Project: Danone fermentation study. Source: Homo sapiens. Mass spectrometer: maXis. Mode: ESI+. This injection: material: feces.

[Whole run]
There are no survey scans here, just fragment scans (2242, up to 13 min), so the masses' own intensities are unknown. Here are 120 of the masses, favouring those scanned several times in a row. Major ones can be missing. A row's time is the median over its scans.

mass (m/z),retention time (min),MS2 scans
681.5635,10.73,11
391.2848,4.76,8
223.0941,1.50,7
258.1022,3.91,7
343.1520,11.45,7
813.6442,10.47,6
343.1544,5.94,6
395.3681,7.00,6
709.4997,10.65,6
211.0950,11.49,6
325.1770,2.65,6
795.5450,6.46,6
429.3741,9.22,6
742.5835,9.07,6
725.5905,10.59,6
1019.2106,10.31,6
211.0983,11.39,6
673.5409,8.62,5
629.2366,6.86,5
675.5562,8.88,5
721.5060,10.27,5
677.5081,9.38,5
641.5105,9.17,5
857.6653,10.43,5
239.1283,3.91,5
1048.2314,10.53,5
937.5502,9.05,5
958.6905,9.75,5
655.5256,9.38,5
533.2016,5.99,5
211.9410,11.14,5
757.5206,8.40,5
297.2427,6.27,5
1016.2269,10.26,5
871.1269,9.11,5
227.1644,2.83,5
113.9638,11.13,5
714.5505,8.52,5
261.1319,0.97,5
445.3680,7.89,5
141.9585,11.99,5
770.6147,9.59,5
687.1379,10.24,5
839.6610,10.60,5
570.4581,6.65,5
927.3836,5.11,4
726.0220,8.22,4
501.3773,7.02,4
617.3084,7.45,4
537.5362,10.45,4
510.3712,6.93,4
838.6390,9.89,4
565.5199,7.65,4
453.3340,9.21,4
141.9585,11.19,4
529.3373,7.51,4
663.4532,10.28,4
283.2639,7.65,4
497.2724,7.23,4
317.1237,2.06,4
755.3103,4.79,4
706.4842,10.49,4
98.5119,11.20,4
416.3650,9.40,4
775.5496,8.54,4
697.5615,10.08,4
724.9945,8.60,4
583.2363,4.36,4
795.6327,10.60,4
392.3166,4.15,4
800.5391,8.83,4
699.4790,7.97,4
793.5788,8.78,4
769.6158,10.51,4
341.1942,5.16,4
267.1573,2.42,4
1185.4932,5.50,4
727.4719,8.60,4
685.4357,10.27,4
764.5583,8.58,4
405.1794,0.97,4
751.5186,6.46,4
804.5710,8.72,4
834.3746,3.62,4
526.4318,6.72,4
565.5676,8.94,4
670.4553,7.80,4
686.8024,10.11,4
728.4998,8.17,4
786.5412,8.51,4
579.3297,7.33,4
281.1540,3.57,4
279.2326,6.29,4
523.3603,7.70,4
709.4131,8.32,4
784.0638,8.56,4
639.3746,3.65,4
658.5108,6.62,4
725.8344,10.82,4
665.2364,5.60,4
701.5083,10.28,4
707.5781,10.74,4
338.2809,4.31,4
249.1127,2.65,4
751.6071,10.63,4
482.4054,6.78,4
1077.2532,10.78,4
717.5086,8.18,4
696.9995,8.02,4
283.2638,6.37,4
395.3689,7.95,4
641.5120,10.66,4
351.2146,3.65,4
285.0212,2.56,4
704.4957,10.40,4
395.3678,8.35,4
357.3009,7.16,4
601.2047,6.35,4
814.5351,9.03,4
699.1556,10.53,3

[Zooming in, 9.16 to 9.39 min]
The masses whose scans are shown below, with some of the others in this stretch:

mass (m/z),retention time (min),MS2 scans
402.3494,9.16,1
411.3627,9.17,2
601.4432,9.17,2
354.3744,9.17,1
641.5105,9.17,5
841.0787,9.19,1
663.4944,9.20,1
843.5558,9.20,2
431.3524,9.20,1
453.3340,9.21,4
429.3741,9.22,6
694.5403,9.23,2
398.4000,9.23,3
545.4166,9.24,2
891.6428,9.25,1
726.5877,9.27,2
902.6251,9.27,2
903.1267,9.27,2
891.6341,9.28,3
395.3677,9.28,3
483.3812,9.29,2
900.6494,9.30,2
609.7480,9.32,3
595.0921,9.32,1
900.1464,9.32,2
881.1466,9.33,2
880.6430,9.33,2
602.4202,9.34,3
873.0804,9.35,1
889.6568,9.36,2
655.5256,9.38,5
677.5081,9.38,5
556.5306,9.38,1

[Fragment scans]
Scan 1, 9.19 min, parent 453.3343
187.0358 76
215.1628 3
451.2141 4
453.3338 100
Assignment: Ion formula probably C30H45O3+. This scan alone may not settle the call.

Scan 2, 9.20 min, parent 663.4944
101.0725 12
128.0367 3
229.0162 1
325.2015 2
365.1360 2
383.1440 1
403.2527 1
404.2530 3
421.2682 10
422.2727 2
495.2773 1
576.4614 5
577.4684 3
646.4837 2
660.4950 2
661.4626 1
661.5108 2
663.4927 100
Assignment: Ion formula probably C36H68N2NaO7+. This scan alone may not settle the call.
Chance of each structure for C36H68N2O7 [M+Na]+: 0.28 CC(C)CCCCCCCCCCCC(=O)OC(CCCCCCCCCCC(C)C)CC(=O)NCC(=O)NC(CO)C(=O)O; 0.10 Topostin D (D640), CCCCCCCCCCCCCC(CC(=O)NCC(=O)NC(CO)C(=O)O)OC(=O)CCCCCCCCCCCC(C)C; 0.03 NAGlySer 15:0/16:0, CCCCCCCCCCCCCCC(=O)OC(CCCCCCCC)CCCCCCC(=O)NCC(=O)NC(CO)C(=O)O; 0.59 other

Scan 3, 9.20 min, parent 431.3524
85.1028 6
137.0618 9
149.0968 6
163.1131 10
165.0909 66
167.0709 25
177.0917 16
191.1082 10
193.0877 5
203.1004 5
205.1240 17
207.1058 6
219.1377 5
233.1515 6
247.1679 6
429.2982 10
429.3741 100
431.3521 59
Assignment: Ion formula probably C28H47O3+. This scan alone may not settle the call.

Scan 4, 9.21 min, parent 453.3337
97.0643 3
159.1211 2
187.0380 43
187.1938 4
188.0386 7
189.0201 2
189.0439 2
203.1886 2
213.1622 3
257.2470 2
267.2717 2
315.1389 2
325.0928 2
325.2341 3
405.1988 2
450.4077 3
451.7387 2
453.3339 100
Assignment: Ion formula probably C30H45O3+. This scan alone may not settle the call.

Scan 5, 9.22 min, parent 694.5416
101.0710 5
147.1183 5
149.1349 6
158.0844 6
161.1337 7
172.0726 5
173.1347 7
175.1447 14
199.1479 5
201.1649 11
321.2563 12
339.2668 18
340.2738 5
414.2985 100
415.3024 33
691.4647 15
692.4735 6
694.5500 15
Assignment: Ion formula probably C44H72NO5+. This scan alone may not settle the call.

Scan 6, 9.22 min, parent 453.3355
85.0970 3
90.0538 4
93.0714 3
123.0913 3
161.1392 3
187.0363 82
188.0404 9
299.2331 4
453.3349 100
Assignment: Ion formula probably C30H45O3+. This scan alone may not settle the call.

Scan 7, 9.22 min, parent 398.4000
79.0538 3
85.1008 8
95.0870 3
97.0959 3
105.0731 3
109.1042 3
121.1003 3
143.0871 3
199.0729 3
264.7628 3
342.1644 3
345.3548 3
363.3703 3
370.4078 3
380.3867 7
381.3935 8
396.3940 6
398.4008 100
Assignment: Ion formula probably C25H52NO2+.

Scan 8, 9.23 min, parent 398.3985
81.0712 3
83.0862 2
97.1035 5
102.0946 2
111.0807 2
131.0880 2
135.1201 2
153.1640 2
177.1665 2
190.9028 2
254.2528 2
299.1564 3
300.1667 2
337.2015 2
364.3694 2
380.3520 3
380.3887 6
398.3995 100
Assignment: Precursor loses H2O to 380.3887. Ion formula probably C25H52NO2+.

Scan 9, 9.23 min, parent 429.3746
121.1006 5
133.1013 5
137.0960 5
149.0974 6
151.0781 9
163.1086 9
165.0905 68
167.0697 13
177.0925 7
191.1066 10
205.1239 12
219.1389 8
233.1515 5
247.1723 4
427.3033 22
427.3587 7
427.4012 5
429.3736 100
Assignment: Peaks explained: 219.1389 C14H19O2+, 191.1066 C12H15O2+, 165.0905 C10H13O2+. Ion formula probably C29H49O2+.

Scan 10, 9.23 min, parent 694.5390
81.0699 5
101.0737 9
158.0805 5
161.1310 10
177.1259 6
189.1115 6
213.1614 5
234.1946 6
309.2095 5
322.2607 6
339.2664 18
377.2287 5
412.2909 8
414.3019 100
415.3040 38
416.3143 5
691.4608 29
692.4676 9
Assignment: Ion formula probably C44H72NO5+. This scan alone may not settle the call.

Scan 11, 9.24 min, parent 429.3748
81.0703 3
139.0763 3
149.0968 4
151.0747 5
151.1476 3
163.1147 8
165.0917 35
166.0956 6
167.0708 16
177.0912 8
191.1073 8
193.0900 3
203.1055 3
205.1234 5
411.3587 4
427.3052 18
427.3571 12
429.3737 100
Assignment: The ion is C29H49O2+. This scan alone may not settle the call.

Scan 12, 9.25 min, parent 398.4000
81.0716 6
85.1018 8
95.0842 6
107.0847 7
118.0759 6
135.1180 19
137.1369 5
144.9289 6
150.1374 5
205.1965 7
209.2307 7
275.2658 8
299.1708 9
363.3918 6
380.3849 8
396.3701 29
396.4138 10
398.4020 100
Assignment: Ion formula probably C25H52NO2+.

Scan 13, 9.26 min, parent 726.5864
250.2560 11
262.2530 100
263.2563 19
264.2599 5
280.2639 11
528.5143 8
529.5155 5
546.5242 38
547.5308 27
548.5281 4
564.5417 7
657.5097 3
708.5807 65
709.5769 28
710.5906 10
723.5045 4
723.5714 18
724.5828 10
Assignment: Precursor loses C6H12O6 to 546.5242. Assigned ions: 708.5807 C42H78NO7+, 262.2530 C18H32N+. A weak lead: HexCer 36:2;O2, C42H79NO8, [M+H]+.

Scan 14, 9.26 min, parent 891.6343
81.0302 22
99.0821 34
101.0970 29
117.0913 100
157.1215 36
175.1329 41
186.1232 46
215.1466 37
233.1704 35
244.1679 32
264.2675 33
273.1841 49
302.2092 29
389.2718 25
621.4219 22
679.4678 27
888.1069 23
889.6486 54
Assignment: By mass alone: 117.0913 C6H13O2+, 101.0970 C6H13O+.

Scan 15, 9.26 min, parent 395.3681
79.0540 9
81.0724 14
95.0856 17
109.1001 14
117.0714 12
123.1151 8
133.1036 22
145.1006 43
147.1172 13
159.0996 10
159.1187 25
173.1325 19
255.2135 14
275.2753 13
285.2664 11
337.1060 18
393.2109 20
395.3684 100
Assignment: Peaks explained: 173.1325 C13H17+, 145.1006 C11H13+. Ion formula probably C29H47+.

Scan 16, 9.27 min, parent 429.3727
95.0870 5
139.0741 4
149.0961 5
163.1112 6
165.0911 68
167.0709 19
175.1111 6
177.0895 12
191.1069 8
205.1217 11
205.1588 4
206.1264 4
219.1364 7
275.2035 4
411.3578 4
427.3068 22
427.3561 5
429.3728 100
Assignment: The ion is C29H49O2+. This scan alone may not settle the call.

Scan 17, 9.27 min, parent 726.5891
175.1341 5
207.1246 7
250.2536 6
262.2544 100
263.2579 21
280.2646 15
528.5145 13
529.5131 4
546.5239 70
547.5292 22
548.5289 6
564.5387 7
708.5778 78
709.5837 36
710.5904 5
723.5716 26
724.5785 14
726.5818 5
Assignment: Precursor loses H2O to 708.5778, C6H12O6 to 546.5239. Peaks explained: 708.5778 C42H78NO7+, 546.5239 C36H68NO2+, 528.5145 C36H66NO+, 280.2646 C18H34NO+, 262.2544 C18H32N+, 250.2536 C17H32N+. A weak lead: HexCer 36:2;O2, C42H79NO8, [M+H]+.

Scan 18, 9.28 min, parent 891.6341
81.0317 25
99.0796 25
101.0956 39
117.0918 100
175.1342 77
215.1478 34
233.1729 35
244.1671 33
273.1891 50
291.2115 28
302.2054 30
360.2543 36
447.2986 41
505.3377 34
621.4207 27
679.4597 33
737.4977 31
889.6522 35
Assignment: By mass alone: 117.0918 C6H13O2+.

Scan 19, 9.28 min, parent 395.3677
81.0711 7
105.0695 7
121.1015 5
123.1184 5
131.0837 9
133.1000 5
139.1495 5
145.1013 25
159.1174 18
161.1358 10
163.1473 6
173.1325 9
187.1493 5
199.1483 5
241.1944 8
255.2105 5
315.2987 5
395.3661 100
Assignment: Fragment formulas: 159.1174 C12H15+, 145.1013 C11H13+. The ion is C29H47+.

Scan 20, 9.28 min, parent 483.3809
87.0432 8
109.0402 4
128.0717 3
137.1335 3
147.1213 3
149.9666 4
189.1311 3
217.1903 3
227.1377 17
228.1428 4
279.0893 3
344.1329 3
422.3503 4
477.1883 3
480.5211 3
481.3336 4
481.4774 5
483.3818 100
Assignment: Ion formula probably C32H51O3+. This scan alone may not settle the call.

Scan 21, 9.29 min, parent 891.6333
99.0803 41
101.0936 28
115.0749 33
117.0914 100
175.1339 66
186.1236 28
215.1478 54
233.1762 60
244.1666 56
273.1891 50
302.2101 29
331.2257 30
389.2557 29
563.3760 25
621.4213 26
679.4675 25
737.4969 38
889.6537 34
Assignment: By mass alone: 117.0914 C6H13O2+.

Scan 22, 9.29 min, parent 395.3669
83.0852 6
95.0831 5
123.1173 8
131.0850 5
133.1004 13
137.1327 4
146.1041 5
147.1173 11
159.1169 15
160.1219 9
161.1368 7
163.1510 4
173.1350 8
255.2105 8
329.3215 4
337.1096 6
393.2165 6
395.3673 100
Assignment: Ranked ion formulas (unconfirmed): C29H47+, score 0.59. Under C29H47+: assigned product ions: 159.1169 C12H15+, 147.1173 C11H15+, 133.1004 C10H13+.

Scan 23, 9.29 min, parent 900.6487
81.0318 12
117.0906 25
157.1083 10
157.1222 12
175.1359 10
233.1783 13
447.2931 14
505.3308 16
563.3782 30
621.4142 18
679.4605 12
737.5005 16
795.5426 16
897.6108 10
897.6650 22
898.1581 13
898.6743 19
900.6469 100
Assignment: By mass alone: 157.1083 C6H13N4O+.

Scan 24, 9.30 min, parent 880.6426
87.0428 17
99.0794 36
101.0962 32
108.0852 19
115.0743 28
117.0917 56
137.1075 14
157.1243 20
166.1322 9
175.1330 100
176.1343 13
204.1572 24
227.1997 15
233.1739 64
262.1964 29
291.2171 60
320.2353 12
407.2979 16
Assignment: By mass alone: 137.1075 C8H13N2+, 117.0917 C6H13O2+, 101.0962 C6H13O+.

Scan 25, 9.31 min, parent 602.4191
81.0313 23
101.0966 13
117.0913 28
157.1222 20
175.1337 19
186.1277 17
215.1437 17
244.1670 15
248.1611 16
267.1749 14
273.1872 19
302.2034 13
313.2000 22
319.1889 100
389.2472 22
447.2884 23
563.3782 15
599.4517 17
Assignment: By mass alone: 117.0913 C6H13O2+, 101.0966 C6H13O+.

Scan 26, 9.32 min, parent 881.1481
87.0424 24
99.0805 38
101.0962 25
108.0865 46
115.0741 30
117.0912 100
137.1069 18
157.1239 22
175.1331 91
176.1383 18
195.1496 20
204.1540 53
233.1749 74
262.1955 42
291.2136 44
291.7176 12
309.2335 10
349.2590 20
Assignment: By mass alone: 137.1069 C8H13N2+, 117.0912 C6H13O2+, 101.0962 C6H13O+.

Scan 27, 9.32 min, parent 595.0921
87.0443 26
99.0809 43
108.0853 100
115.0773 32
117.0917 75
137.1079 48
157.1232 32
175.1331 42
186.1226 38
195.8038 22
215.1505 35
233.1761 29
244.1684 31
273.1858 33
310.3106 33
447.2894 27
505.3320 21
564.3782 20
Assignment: By mass alone: 157.1232 C9H17O2+, 137.1079 C8H13N2+, 117.0917 C6H13O2+, 99.0809 C6H11O+, 87.0443 C4H7O2+.

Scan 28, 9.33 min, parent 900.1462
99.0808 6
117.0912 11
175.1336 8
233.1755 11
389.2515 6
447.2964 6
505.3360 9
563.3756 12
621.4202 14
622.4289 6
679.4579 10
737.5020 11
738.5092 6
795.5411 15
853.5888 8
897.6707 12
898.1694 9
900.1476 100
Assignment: By mass alone: 117.0912 C6H13O2+, 99.0808 C6H11O+.

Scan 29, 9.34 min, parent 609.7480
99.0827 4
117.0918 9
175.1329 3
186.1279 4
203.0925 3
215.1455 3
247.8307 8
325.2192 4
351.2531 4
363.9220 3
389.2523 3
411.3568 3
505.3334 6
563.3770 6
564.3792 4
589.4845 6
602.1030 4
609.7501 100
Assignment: By mass alone: 117.0918 C6H13O2+.

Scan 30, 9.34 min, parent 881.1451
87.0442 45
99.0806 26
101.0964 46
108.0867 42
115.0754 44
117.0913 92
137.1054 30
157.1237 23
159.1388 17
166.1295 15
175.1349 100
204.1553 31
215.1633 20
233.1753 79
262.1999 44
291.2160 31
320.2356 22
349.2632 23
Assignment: By mass alone: 159.1388 C9H19O2+, 117.0913 C6H13O2+, 101.0964 C6H13O+, 99.0806 C6H11O+, 87.0442 C4H7O2+.

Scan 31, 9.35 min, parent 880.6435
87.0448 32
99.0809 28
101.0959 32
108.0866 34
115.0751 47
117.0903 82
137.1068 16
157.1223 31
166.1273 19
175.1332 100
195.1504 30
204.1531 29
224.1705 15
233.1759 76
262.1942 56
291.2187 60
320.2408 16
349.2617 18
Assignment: By mass alone: 137.1068 C8H13N2+, 99.0809 C6H11O+, 87.0448 C4H7O2+.

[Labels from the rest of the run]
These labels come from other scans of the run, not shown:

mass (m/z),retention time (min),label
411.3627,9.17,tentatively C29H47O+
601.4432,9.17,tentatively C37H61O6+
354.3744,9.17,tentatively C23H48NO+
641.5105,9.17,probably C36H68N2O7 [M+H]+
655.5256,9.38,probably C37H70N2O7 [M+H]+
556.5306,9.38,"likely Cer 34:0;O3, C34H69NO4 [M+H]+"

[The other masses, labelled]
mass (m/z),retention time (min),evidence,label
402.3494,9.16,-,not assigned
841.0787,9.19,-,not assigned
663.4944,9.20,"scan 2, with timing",probably [M+Na]+ of the molecule that gives 641.5105 (C36H68N2O7)
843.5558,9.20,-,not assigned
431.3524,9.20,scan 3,tentatively C28H47O3+
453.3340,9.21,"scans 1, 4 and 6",tentatively C30H45O3+
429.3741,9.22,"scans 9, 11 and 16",tentatively C29H49O2+
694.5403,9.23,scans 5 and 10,tentatively C44H72NO5+
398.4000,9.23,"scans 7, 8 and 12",tentatively C25H52NO2+
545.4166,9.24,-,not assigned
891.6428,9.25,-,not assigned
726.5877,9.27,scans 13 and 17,"tentatively HexCer 36:2;O2, C42H79NO8 [M+H]+"
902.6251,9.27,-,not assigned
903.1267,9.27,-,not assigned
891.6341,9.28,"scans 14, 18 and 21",not assigned
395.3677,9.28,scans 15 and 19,tentatively C29H47+
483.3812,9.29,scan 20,tentatively C32H51O3+
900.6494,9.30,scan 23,not assigned
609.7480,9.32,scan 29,not assigned
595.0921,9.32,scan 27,not assigned
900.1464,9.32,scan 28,not assigned
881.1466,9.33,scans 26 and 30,not assigned
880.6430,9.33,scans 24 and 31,not assigned
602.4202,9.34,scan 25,not assigned
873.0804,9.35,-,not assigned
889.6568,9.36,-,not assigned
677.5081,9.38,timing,probably [M+Na]+ of the molecule that gives 655.5256 (C37H70N2O7)

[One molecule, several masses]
- At 9.17 min, 2 masses probably come from one molecule, C36H68N2O7: 641.5105 [M+H]+ and 663.4944 [M+Na]+.
- At 9.38 min, 2 masses probably come from one molecule, C37H70N2O7: 655.5256 [M+H]+ and 677.5081 [M+Na]+.